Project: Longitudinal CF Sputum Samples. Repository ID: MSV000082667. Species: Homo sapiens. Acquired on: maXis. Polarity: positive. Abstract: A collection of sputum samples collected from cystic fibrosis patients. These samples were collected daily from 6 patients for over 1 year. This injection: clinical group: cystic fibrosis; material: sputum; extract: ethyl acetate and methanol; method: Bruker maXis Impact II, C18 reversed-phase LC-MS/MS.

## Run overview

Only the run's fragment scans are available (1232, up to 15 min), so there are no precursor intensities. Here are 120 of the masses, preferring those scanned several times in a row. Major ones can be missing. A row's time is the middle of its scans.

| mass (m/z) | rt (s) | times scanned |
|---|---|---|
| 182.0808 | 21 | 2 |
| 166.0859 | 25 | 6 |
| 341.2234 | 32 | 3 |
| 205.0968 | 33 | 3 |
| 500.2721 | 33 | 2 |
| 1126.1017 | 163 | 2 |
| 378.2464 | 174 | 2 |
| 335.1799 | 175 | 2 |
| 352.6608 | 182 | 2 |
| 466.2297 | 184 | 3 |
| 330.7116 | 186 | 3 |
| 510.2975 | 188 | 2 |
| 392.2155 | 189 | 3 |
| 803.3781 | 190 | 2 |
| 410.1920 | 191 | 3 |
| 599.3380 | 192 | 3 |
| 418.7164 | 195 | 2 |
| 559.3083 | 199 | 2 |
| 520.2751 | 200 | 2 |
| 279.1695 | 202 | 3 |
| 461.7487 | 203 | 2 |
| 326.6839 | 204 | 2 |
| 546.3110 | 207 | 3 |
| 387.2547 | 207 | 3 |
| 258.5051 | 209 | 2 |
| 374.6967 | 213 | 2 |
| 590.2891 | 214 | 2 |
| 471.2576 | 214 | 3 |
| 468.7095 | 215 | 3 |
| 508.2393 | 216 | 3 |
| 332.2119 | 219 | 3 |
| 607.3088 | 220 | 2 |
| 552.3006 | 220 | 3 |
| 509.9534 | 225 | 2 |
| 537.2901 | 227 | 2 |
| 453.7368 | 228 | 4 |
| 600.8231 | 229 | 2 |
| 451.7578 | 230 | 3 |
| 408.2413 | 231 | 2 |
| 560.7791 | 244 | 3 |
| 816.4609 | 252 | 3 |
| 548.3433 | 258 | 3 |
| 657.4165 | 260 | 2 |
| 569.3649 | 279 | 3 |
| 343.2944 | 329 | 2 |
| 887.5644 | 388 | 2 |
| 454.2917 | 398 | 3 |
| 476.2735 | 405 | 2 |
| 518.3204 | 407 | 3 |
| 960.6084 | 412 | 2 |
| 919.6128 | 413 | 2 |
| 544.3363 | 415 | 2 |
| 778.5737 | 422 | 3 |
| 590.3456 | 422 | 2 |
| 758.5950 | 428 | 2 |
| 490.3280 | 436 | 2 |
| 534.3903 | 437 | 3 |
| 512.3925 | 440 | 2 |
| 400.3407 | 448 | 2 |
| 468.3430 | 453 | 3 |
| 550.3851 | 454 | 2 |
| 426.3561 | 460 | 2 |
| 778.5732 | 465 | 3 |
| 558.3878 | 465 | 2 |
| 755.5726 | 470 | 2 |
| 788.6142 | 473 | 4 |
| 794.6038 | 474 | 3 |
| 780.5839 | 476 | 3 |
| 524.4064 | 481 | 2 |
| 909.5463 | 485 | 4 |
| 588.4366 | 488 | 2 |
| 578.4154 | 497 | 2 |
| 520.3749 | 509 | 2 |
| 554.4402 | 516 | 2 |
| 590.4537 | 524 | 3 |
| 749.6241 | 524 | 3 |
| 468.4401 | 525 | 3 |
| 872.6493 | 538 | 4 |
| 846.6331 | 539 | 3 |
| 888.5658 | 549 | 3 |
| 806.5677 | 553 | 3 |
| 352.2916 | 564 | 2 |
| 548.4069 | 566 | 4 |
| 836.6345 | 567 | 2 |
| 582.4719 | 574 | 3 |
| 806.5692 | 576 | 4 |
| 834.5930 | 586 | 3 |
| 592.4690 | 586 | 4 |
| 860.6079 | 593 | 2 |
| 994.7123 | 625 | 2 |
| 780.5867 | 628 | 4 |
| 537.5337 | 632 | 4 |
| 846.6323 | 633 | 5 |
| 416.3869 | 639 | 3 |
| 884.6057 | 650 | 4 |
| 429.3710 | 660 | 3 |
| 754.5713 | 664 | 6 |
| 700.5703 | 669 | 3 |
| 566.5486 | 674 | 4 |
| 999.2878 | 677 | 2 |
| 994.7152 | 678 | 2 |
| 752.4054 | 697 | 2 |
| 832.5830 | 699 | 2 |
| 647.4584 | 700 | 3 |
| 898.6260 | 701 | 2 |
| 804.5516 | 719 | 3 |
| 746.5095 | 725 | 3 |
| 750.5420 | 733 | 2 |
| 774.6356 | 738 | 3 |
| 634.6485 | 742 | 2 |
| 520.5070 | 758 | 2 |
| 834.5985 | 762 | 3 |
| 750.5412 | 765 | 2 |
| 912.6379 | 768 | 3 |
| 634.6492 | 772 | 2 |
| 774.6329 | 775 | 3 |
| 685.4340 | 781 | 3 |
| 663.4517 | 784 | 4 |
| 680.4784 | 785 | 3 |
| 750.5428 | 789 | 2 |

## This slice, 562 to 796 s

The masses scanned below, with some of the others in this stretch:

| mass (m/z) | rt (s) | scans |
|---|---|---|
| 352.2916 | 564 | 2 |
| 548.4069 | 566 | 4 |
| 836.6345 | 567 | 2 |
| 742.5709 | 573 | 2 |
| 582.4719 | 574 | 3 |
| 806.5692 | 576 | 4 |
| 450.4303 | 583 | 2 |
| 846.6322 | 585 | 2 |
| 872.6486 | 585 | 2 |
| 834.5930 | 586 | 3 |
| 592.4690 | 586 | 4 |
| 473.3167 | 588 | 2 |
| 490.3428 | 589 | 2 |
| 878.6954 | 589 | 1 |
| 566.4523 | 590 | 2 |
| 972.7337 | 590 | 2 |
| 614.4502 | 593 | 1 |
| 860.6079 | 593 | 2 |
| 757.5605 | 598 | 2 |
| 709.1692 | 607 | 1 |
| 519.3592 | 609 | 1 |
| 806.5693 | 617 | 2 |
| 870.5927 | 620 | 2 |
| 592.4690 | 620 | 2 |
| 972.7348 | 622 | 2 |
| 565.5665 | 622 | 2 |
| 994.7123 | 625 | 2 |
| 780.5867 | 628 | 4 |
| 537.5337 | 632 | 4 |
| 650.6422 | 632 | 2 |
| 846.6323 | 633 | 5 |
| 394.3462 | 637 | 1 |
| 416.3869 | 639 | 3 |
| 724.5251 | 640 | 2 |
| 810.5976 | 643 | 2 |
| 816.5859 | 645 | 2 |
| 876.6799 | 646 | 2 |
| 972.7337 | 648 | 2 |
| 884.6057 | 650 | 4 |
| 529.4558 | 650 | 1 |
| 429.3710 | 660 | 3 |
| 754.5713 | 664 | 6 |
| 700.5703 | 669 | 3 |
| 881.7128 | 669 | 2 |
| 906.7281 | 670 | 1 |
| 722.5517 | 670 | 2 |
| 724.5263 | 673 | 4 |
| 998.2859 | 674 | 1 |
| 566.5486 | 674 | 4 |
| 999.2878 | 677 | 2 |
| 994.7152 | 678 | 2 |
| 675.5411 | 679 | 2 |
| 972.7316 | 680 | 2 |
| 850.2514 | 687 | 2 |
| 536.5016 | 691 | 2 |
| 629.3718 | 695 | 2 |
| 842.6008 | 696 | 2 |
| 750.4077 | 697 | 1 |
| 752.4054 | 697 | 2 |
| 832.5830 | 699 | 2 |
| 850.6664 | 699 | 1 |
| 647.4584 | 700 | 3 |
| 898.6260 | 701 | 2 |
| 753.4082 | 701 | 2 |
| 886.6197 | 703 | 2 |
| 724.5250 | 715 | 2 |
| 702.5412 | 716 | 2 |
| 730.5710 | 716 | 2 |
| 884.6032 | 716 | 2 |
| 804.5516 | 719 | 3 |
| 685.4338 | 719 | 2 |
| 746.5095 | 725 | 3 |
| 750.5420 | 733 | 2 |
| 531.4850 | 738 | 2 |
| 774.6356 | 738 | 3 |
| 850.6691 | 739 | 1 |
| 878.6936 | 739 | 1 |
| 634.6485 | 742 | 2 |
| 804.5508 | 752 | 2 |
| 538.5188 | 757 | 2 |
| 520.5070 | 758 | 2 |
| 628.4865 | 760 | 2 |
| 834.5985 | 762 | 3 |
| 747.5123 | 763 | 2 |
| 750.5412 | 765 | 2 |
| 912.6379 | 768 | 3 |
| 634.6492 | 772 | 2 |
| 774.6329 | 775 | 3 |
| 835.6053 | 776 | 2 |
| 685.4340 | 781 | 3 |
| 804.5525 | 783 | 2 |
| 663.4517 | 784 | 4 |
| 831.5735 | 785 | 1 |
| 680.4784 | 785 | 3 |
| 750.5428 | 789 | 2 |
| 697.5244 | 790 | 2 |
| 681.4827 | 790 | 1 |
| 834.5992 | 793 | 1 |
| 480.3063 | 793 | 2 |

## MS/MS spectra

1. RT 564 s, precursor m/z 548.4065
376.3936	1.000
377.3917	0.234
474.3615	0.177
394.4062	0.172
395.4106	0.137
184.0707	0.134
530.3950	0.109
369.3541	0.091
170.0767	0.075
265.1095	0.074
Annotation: Best ion formula, uncertain: C29H59NO6P+.
Peak formulas, by exact mass:
  m/z 376.3936 C26H50N+
  m/z 530.3950 C29H57NO5P+ loss of H2O

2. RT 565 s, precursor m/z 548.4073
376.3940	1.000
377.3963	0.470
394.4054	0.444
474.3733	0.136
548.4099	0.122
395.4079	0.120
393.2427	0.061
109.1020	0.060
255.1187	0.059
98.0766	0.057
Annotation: Likely the lipid LPE O-24:2 (C29H58NO6P, [M+H]+).
Peak formulas, by exact mass:
  m/z 376.3940 C26H50N+
  m/z 394.4054 C26H52NO+
  m/z 548.4099 C29H59NO6P+ (precursor)

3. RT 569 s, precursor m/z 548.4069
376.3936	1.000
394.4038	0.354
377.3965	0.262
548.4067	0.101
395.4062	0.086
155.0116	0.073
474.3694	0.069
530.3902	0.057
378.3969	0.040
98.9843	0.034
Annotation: Likely the lipid LPE O-24:2 (C29H58NO6P, [M+H]+).
Peak formulas, by exact mass:
  m/z 376.3936 C26H50N+
  m/z 394.4038 C26H52NO+
  m/z 474.3694 C26H53NO4P+ loss of C3H6O2
  m/z 548.4067 C29H59NO6P+ (precursor)

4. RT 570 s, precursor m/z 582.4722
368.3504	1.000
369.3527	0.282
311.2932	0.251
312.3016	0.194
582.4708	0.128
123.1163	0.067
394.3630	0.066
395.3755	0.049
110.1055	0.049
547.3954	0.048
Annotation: Best ion formula, uncertain: C34H64NO6+. This scan alone may not settle the call.
Peak formulas, by exact mass:
  m/z 123.1163 C9H15+
  m/z 311.2932 C20H39O2+
  m/z 368.3504 C23H46NO2+
  m/z 582.4708 C34H64NO6+ (precursor)

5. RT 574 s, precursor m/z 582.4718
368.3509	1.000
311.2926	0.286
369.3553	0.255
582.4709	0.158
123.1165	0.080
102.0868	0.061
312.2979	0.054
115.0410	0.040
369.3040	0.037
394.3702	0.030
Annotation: Best ion formula, uncertain: C34H64NO6+. This scan alone may not settle the call.
Peak formulas, by exact mass:
  m/z 123.1165 C9H15+
  m/z 311.2926 C20H39O2+
  m/z 368.3509 C23H46NO2+
  m/z 582.4709 C34H64NO6+ (precursor)

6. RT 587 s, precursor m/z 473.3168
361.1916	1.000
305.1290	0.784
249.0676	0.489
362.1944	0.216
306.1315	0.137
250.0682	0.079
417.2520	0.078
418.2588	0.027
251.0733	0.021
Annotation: C29H46O3P+; most likely C29H45O3P as [M+H]+. No structure assigned. Class: Benzene and substituted derivatives.
Peak formulas, by exact mass:
  m/z 249.0676 C13H14O3P+
  m/z 305.1290 C17H22O3P+
  m/z 361.1916 C21H30O3P+
  m/z 417.2520 C25H38O3P+ loss of C4H8
Possible structures for C29H45O3P [M+H]+ (probability):
  CC(C)(C)c1ccc(OP(C)(=O)Oc2ccc(C(C)(C)C)cc2C(C)(C)C)c(C(C)(C)C)c1: 0.25
  bis(2,4-ditert-butylphenyl) methyl phosphite, COP(Oc1ccc(C(C)(C)C)cc1C(C)(C)C)Oc1ccc(C(C)(C)C)cc1C(C)(C)C: 0.14
  Cc1cc(C(C)(C)C)c(OP(O)Oc2ccc(C(C)(C)C)cc2C(C)(C)C)c(C(C)(C)C)c1: 0.11
  not listed: 0.50

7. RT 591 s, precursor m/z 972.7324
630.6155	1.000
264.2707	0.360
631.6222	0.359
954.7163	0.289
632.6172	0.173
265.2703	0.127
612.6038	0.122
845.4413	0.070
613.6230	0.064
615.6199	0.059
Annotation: C54H102NO13+; most likely C54H101NO13 as [M+H]+. No structure assigned. Class: Sphingolipids.
Peak formulas, by exact mass:
  m/z 613.6230 C43H81O+
  m/z 630.6155 C42H80NO2+
  m/z 954.7163 C54H100NO12+ loss of H2O

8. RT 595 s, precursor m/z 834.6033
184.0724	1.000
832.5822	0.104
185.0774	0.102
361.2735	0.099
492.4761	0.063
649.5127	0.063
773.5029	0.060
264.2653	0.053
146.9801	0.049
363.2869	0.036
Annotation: Lipid PC 40:6 (C48H84NO8P, [M+H]+); chains and positions are not fixed.
Peak formulas, by exact mass:
  m/z 361.2735 C23H37O3+
  m/z 492.4761 C32H62NO2+
  m/z 649.5127 C36H74O7P+

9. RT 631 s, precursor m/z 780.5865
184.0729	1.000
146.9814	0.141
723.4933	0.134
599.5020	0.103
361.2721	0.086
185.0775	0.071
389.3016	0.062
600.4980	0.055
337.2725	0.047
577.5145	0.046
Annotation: Best ion formula, uncertain: C45H83NO7P+. This scan alone may not settle the call.
Peak formulas, by exact mass:
  m/z 337.2725 C21H37O3+
  m/z 361.2721 C23H37O3+
  m/z 389.3016 C25H41O3+
  m/z 577.5145 C37H69O4+
  m/z 599.5020 C39H67O4+
  m/z 600.4980 C38H66NO4+

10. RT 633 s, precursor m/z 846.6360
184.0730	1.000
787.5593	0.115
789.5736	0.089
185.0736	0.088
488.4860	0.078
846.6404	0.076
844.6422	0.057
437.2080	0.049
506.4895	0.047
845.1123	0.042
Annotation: Likely the lipid PC O-42:7 (C50H88NO7P, [M+H]+).
Peak formulas, by exact mass:
  m/z 506.4895 C33H64NO2+
  m/z 787.5593 C47H80O7P+ loss of C3H9N
  m/z 789.5736 C47H82O7P+ loss of C3H7N
  m/z 846.6404 C50H89NO7P+ (precursor)

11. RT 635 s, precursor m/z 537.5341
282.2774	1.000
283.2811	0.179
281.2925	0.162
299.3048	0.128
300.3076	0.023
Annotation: Tentatively N-[2-(hexadecanoylamino)ethyl]hexadecanamide, CCCCCCCCCCCCCCCC(=O)NCCNC(=O)CCCCCCCCCCCCCCC or a related isomer (C34H68N2O2, [M+H]+). Class: Fatty Acyls. This scan alone may not settle the call.
Peak formulas, by exact mass:
  m/z 282.2774 C18H36NO+
  m/z 299.3048 C18H39N2O+

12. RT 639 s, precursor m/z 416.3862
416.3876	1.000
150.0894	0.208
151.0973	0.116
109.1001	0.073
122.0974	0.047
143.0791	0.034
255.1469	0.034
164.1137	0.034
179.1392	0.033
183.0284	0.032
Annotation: Fragments with one fitting formula: 109.1001 C8H13+.

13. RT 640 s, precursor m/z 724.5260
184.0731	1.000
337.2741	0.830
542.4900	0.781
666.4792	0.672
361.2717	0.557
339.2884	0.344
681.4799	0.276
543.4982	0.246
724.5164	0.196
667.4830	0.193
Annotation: Best ion formula, uncertain: C41H75NO7P+. Class: Glycerophospholipids.
Peak formulas, by exact mass:
  m/z 337.2741 C21H37O3+
  m/z 339.2884 C21H39O3+
  m/z 361.2717 C23H37O3+
  m/z 542.4900 C36H64NO2+
  m/z 681.4799 C39H70O7P+ loss of C2H5N

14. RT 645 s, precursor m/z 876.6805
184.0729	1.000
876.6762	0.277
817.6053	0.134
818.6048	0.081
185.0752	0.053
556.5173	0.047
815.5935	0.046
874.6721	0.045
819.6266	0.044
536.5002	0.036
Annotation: C52H95NO7P+; most likely C52H94NO7P as [M+H]+. No structure assigned.
Peak formulas, by exact mass:
  m/z 817.6053 C49H86O7P+ loss of C3H9N
  m/z 818.6048 C48H85NO7P+ loss of C4H10

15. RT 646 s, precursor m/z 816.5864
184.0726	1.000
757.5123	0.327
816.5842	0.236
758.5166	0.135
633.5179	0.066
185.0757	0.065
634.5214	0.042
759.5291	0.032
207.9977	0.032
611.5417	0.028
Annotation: Best ion formula, uncertain: C46H84NNaO7P+.
Peak formulas, by exact mass:
  m/z 757.5123 C43H75NaO7P+ loss of C3H9N
  m/z 816.5842 C46H84NNaO7P+ (precursor)

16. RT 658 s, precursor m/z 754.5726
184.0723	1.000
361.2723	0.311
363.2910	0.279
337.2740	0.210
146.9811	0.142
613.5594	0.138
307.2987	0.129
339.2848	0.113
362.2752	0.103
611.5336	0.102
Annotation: Best ion formula, uncertain: C43H81NO7P+. Class: Glycerophospholipids.
Peak formulas, by exact mass:
  m/z 307.2987 C21H39O+
  m/z 337.2740 C21H37O3+
  m/z 361.2723 C23H37O3+
  m/z 363.2910 C26H37N+•

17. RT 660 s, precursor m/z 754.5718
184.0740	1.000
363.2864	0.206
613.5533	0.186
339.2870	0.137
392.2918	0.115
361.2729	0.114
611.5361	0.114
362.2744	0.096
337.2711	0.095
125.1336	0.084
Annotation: Best ion formula, uncertain: C43H81NO7P+.

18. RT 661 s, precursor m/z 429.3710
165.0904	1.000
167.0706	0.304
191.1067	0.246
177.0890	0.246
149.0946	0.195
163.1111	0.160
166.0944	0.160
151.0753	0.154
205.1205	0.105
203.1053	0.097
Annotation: Best ion formula, uncertain: C29H49O2+.
Peak formulas, by exact mass:
  m/z 151.0753 C9H11O2+
  m/z 163.1111 C11H15O+
  m/z 165.0904 C10H13O2+
  m/z 191.1067 C12H15O2+
  m/z 203.1053 C13H15O2+
  m/z 205.1205 C13H17O2+

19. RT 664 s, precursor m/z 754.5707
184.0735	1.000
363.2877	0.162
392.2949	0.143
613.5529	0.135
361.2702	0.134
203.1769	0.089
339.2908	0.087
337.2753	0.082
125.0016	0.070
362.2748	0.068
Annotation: Best ion formula, uncertain: C43H81NO7P+. Class: Glycerophospholipids.
Peak formulas, by exact mass:
  m/z 363.2877 C23H39O3+
  m/z 392.2949 C27H38NO+
  m/z 613.5529 C41H73O3+

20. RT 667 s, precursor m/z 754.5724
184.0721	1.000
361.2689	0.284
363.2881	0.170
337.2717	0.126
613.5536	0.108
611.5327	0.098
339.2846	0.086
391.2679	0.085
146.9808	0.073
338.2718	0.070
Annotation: Best ion formula, uncertain: C43H81NO7P+.
Peak formulas, by exact mass:
  m/z 337.2717 C21H37O3+
  m/z 363.2881 C23H39O3+
  m/z 613.5536 C41H73O3+

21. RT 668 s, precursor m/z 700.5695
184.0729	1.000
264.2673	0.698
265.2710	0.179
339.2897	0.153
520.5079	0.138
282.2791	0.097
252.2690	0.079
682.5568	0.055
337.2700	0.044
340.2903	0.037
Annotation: [M+H]+ of HexCer 18:1;O2/16:0, C40H77NO8 (rule-based lipid annotation).
Peak formulas, by exact mass:
  m/z 252.2690 C17H34N+
  m/z 264.2673 C18H34N+
  m/z 282.2791 C18H36NO+
  m/z 339.2897 C21H39O3+
  m/z 520.5079 C34H66NO2+
  m/z 682.5568 C40H76NO7+ loss of H2O

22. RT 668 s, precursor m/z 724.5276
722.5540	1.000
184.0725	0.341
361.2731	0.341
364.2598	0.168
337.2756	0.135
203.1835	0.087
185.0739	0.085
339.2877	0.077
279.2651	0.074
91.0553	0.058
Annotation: Ion formula C41H75NO7P+; adduct and structure open.

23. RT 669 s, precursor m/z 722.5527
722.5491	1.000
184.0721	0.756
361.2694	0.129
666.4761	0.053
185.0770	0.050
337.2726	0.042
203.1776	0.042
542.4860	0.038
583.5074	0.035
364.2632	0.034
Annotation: Appears at about the same time as scan 21, and the two masses fit one molecule, C40H77NO8, as [M+H]+ there and [M+Na]+ here. Without that clue: Formula candidates: C40H77NNaO8+ 0.09.

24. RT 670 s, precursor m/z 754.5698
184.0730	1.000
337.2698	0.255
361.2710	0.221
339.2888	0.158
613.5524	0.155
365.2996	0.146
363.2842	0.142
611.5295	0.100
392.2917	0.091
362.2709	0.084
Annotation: Best ion formula, uncertain: C43H81NO7P+. Class: Glycerophospholipids.
Peak formulas, by exact mass:
  m/z 339.2888 C21H39O3+
  m/z 361.2710 C23H37O3+
  m/z 613.5524 C41H73O3+

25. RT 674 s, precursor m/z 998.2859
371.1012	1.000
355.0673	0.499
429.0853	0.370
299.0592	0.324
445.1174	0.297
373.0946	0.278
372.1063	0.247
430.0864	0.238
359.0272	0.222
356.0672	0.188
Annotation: Likely siloxane background ion.

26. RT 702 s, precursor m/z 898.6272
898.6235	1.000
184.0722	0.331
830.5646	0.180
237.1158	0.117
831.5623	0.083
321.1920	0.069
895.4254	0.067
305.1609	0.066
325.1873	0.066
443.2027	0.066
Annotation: Formula only (level 4): ion C53H89NO8P+; adduct uncertain.
Peak formulas, by exact mass:
  m/z 305.1609 C17H23NO4+•
  m/z 321.1920 C18H27NO4+•
  m/z 325.1873 C17H27NO5+•
  m/z 830.5646 C48H81NO8P+ loss of C5H8
  m/z 831.5623 C52H80O6P+
  m/z 898.6235 C53H89NO8P+ (precursor)

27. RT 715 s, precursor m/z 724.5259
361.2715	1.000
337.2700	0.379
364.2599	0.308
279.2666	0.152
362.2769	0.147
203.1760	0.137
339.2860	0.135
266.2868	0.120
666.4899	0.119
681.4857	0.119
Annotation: Ion formula C41H75NO7P+; adduct and structure open.
Peak formulas, by exact mass:
  m/z 279.2666 C19H35O+
  m/z 361.2715 C23H37O3+
  m/z 364.2599 C18H39NO4P+
  m/z 681.4857 C39H70O7P+ loss of C2H5N

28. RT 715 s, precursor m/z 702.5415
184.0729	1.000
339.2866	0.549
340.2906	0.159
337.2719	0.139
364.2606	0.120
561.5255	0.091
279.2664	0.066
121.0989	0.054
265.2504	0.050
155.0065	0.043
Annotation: Ion formula C39H77NO7P+; adduct and structure open. Class: Glycerophospholipids.
Peak formulas, by exact mass:
  m/z 265.2504 C18H33O+
  m/z 279.2664 C19H35O+
  m/z 337.2719 C21H37O3+
  m/z 339.2866 C21H39O3+
  m/z 561.5255 C37H69O3+

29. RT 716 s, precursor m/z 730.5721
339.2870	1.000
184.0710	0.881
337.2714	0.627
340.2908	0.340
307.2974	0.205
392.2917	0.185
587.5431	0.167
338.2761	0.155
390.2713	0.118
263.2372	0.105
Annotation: Ion formula C41H81NO7P+; adduct and structure open. Class: Glycerophospholipids.
Peak formulas, by exact mass:
  m/z 263.2372 C18H31O+
  m/z 307.2974 C21H39O+
  m/z 337.2714 C21H37O3+
  m/z 339.2870 C21H39O3+

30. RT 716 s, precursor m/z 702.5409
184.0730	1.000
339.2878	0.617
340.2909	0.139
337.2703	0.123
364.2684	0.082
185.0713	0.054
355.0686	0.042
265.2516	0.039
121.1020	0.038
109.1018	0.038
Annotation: Ion formula C39H77NO7P+; adduct and structure open. Class: Glycerophospholipids.
Peak formulas, by exact mass:
  m/z 339.2878 C21H39O3+

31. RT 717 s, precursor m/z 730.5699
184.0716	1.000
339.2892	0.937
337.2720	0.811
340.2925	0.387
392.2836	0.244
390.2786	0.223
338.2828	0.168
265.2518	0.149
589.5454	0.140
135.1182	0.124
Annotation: Ion formula C41H81NO7P+; adduct and structure open. Class: Glycerophospholipids.
Peak formulas, by exact mass:
  m/z 265.2518 C18H33O+
  m/z 337.2720 C21H37O3+
  m/z 339.2892 C21H39O3+
  m/z 390.2786 C27H36NO+

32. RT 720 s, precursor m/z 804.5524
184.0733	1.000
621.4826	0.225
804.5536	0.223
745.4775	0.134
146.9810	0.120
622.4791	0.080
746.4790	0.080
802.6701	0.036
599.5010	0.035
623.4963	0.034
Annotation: Lipid PC 38:7 (C46H78NO8P, [M+H]+); chains and positions are not fixed.
Peak formulas, by exact mass:
  m/z 745.4775 C43H70O8P+ loss of C3H9N
  m/z 804.5536 C46H79NO8P+ (precursor)

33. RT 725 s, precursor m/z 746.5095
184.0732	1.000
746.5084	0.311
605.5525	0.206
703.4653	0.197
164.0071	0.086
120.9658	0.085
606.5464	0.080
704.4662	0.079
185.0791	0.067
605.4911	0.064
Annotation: Formula only (level 4): ion C43H73NO7P+; adduct uncertain.
Peak formulas, by exact mass:
  m/z 605.4911 C41H65O3+
  m/z 605.5525 C42H71NO+•
  m/z 703.4653 C41H68O7P+ loss of C2H5N
  m/z 746.5084 C43H73NO7P+ (precursor)

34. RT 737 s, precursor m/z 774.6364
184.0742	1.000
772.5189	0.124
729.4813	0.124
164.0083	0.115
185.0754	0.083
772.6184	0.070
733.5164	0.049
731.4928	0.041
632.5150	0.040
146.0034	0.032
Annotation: Lipid: PC O-36:1 (C44H88NO7P, [M+H]+).

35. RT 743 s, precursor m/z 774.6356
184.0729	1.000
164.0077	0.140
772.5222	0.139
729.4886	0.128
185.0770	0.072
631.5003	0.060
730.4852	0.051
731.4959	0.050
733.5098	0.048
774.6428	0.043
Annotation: Level 3: PC O-36:1 | C44H88NO7P | [M+H]+.

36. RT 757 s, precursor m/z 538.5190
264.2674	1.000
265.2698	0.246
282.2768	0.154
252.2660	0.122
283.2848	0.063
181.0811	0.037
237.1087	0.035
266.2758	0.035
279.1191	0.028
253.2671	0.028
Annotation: Fragments are those of a ceramide. Mass fits Cer 18:1;O2/16:0, C34H67NO3, as [M+H]+.
Peak formulas, by exact mass:
  m/z 264.2674 C18H34N+
  m/z 282.2768 C18H36NO+

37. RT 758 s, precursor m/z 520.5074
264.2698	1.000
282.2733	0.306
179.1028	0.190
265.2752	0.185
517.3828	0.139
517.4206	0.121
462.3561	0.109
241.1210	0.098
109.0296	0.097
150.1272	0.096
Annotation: The fragments point to ceramide: Cer 18:1;O2/16:0, C34H67NO3, [M+H-H2O]+.
Peak formulas, by exact mass:
  m/z 150.1272 C10H16N+

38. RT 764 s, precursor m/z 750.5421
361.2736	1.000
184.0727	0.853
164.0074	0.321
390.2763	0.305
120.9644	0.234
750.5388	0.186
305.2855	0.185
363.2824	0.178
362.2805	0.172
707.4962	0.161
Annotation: Ion formula C43H77NO7P+; adduct and structure open. Class: Glycerophospholipids.
Peak formulas, by exact mass:
  m/z 361.2736 C23H37O3+
  m/z 362.2805 C19H41NO3P+
  m/z 707.4962 C41H72O7P+ loss of C2H5N
  m/z 750.5388 C43H77NO7P+ (precursor)

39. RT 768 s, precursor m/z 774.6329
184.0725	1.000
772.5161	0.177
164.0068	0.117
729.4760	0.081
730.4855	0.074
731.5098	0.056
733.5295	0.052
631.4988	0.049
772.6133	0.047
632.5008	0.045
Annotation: Lipid: PC O-36:1 (C44H88NO7P, [M+H]+). Sum composition; the individual chains are not resolved.
Peak formulas, by exact mass:
  m/z 632.5008 C35H71NO6P+

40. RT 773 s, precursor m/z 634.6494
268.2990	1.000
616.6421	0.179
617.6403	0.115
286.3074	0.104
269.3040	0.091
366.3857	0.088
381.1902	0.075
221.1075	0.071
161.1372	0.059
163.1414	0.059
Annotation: Ion formula C42H84NO2+; adduct and structure open.
Peak formulas, by exact mass:
  m/z 268.2990 C18H38N+
Possible structures for C42H83NO2 [M+H]+ (probability):
  N-[(2S,3R)-3-hydroxyoctadecan-2-yl]tetracos-15-enamide, CCCCCCCCC=CCCCCCCCCCCCCCC(=O)NC(C)C(O)CCCCCCCCCCCCCCC: 0.14
  not listed: 0.86

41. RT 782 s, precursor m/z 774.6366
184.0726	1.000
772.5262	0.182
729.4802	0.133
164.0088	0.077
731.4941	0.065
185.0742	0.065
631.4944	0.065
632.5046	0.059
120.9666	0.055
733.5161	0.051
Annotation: Level 3: PC O-36:1 | C44H88NO7P | [M+H]+. Sum composition; the individual chains are not resolved.

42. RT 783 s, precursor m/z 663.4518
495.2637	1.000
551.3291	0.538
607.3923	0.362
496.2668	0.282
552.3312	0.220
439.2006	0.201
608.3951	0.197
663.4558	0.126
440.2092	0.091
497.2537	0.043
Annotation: Tentative: Tris(2,4-di-tert-butylphenyl)phosphate (C42H63O4P, [M+H]+), c1c(C(C)(C)C)ccc(OP(=O)(Oc2ccc(C(C)(C)C)cc2C(C)(C)C)Oc2ccc(C(C)(C)C)cc2C(C)(C)C)c1C(C)(C)C, or a close isomer.
Peak formulas, by exact mass:
  m/z 439.2006 C26H32O4P+
  m/z 495.2637 C30H40O4P+
  m/z 551.3291 C34H48O4P+
  m/z 607.3923 C38H56O4P+ loss of C4H8
  m/z 608.3951 C38H57O4P+•
  m/z 663.4558 C42H64O4P+ (precursor)

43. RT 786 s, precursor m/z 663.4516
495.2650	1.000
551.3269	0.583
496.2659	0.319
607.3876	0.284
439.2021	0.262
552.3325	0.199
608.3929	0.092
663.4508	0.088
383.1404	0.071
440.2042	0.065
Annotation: Tris(2,4-di-tert-butylphenyl)phosphate, C42H63O4P, [M+H]+, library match (level 2). SMILES CC(C)(C)c1ccc(OP(=O)(Oc2ccc(C(C)(C)C)cc2C(C)(C)C)Oc2ccc(C(C)(C)C)cc2C(C)(C)C)c(C(C)(C)C)c1.
Peak formulas, by exact mass:
  m/z 383.1404 C22H24O4P+
  m/z 439.2021 C26H32O4P+
  m/z 495.2650 C30H40O4P+
  m/z 551.3269 C34H48O4P+
  m/z 607.3876 C38H56O4P+ loss of C4H8
  m/z 663.4508 C42H64O4P+ (precursor)

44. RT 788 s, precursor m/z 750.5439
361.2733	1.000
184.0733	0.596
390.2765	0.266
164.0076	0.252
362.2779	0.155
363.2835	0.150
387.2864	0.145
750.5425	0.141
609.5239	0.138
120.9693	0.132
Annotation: Ion formula C43H77NO7P+; adduct and structure open. Class: Glycerophospholipids.
Peak formulas, by exact mass:
  m/z 361.2733 C23H37O3+
  m/z 387.2864 C25H39O3+
  m/z 609.5239 C41H69O3+
  m/z 750.5425 C43H77NO7P+ (precursor)

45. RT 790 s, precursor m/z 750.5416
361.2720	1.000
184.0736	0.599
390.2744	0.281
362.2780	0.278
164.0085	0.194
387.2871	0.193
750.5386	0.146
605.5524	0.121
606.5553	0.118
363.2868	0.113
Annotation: Ion formula C43H77NO7P+; adduct and structure open.
Peak formulas, by exact mass:
  m/z 361.2720 C23H37O3+
  m/z 363.2868 C23H39O3+
  m/z 387.2871 C25H39O3+
  m/z 390.2744 C20H41NO4P+
  m/z 750.5386 C43H77NO7P+ (precursor)

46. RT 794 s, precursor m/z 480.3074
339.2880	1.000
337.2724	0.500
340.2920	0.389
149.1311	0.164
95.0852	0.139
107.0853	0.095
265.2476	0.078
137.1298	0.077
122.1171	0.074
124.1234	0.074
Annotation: [M+H]+ of LPE 18:1, C23H46NO7P (rule-based lipid annotation).
Peak formulas, by exact mass:
  m/z 95.0852 C7H11+
  m/z 107.0853 C8H11+
  m/z 149.1311 C11H17+
  m/z 337.2724 C21H37O3+
  m/z 339.2880 C21H39O3+

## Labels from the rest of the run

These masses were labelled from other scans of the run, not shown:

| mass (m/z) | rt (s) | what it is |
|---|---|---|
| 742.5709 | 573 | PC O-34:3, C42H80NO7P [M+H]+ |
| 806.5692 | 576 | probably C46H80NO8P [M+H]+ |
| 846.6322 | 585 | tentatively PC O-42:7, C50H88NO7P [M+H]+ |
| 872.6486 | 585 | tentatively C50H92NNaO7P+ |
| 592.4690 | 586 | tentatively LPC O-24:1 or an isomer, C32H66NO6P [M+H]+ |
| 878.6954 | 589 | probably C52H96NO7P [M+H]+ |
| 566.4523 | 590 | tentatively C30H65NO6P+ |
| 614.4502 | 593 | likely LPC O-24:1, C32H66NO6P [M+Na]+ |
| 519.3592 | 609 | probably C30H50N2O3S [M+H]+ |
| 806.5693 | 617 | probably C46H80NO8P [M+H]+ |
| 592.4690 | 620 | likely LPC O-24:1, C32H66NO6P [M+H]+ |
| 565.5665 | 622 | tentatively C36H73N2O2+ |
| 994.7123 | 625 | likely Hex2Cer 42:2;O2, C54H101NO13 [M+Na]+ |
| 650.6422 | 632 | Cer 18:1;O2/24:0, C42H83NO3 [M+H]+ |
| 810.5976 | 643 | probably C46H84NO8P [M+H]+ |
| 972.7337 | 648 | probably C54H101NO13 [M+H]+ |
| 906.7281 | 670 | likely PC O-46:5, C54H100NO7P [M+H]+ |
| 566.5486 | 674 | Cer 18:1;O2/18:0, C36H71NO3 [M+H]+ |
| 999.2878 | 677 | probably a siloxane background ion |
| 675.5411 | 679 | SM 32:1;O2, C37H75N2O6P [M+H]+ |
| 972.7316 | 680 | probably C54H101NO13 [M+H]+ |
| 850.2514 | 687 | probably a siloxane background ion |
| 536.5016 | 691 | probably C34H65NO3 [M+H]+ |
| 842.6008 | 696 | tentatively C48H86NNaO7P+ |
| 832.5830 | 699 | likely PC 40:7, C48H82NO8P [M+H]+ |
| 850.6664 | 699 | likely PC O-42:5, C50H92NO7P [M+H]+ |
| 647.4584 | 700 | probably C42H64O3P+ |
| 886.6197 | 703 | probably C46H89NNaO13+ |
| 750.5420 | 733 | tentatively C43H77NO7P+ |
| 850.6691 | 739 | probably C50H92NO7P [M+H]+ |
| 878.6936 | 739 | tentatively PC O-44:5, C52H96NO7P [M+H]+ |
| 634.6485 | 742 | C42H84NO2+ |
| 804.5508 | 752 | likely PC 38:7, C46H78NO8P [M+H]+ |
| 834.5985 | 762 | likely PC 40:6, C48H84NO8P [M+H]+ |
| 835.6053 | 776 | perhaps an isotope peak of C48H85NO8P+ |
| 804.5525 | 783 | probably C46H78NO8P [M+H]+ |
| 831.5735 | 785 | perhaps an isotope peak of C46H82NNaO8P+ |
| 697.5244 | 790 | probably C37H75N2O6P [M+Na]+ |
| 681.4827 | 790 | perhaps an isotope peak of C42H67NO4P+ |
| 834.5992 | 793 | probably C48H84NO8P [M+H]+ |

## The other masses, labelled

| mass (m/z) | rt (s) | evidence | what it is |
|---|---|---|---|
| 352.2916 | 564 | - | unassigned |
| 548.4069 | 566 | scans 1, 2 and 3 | likely LPE O-24:2, C29H58NO6P [M+H]+ |
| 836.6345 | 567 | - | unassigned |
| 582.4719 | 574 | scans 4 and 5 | tentatively C34H64NO6+ |
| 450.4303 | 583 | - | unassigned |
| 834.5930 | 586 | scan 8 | PC 40:6, C48H84NO8P [M+H]+ |
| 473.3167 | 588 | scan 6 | probably C29H45O3P [M+H]+ |
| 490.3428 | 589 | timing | probably [M+NH4]+ of the molecule that gives 473.3167 (C29H45O3P) |
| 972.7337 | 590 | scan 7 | probably C54H101NO13 [M+H]+ |
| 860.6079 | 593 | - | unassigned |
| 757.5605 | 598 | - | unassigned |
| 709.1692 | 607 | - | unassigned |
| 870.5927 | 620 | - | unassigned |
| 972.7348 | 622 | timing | probably [M+H]+ of the molecule that gives 994.7123 (likely Hex2Cer 42:2;O2) |
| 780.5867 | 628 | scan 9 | tentatively C45H83NO7P+ |
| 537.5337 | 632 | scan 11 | tentatively N-[2-(hexadecanoylamino)ethyl]hexadecanamide or an isomer, C34H68N2O2 [M+H]+, usually a lab contaminant |
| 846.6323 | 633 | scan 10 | likely PC O-42:7, C50H88NO7P [M+H]+ |
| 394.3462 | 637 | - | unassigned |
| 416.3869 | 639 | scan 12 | unassigned |
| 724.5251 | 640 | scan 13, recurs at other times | tentatively C41H75NO7P+ (perhaps background, or a peak's tail) |
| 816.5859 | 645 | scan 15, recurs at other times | tentatively C46H84NNaO7P+ (perhaps background, or a peak's tail) |
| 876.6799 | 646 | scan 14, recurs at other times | probably C52H94NO7P [M+H]+ (perhaps background, or a peak's tail) |
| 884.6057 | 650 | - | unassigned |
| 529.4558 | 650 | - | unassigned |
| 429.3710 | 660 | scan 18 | tentatively C29H49O2+ |
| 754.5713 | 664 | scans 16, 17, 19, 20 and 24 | tentatively C43H81NO7P+ |
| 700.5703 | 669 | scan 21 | HexCer 18:1;O2/16:0, C40H77NO8 [M+H]+ |
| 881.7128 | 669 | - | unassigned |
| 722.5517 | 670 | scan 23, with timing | probably [M+Na]+ of the molecule that gives 700.5703 (HexCer 18:1;O2/16:0) |
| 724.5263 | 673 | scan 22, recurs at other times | probably C41H75NO7P+ (perhaps background, or a peak's tail) |
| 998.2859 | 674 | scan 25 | probably a siloxane background ion |
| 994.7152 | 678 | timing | probably [M+Na]+ of the molecule that gives 972.7316 (C54H101NO13) |
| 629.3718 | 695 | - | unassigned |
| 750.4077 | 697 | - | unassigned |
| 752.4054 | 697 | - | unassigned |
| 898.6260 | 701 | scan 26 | C53H89NO8P+ |
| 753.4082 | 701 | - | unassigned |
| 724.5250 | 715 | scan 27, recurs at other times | C41H75NO7P+ (perhaps background, or a peak's tail) |
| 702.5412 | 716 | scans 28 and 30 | C39H77NO7P+ |
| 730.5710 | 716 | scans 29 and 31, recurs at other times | C41H81NO7P+ (perhaps background, or a peak's tail) |
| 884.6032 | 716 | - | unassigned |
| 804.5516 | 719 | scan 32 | PC 38:7, C46H78NO8P [M+H]+ |
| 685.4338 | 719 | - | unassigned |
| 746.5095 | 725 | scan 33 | C43H73NO7P+ |
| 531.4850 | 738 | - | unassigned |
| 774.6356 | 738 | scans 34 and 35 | PC O-36:1, C44H88NO7P [M+H]+ |
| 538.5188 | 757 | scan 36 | Cer 18:1;O2/16:0, C34H67NO3 [M+H]+ |
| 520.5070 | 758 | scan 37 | Cer 18:1;O2/16:0, C34H67NO3 [M+H-H2O]+ |
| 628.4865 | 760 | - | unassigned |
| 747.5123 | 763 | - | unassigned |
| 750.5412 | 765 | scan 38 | C43H77NO7P+ |
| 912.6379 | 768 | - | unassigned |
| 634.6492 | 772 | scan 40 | C42H84NO2+ |
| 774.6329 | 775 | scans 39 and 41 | PC O-36:1, C44H88NO7P [M+H]+ |
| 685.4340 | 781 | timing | probably [M+Na]+ of the molecule that gives 663.4517 (putatively Tris(2,4-di-tert-butylphenyl)phosphate), usually a lab contaminant |
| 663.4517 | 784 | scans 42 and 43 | putatively Tris(2,4-di-tert-butylphenyl)phosphate, C42H63O4P [M+H]+, usually a lab contaminant |
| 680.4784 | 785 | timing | probably [M+NH4]+ of the molecule that gives 663.4517 (putatively Tris(2,4-di-tert-butylphenyl)phosphate), usually a lab contaminant |
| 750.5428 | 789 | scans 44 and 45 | C43H77NO7P+ |
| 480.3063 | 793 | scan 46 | LPE 18:1, C23H46NO7P [M+H]+ |

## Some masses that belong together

- At 588 s, 2 masses probably come from one molecule, C29H45O3P: 473.3167 [M+H]+ and 490.3428 [M+NH4]+.
- At 625 s, 2 masses probably come from one molecule, likely Hex2Cer 42:2;O2 (C54H101NO13): 994.7123 [M+Na]+ and 972.7348 [M+H]+.
- At 669 s, 2 masses probably come from one molecule, HexCer 18:1;O2/16:0 (C40H77NO8): 700.5703 [M+H]+ and 722.5517 [M+Na]+.
- At 680 s, 2 masses probably come from one molecule, C54H101NO13: 972.7316 [M+H]+ and 994.7152 [M+Na]+.
- At 784 s, 3 masses probably come from one molecule, putatively Tris(2,4-di-tert-butylphenyl)phosphate (C42H63O4P), usually a lab contaminant: 663.4517 [M+H]+, 685.4340 [M+Na]+ and 680.4784 [M+NH4]+.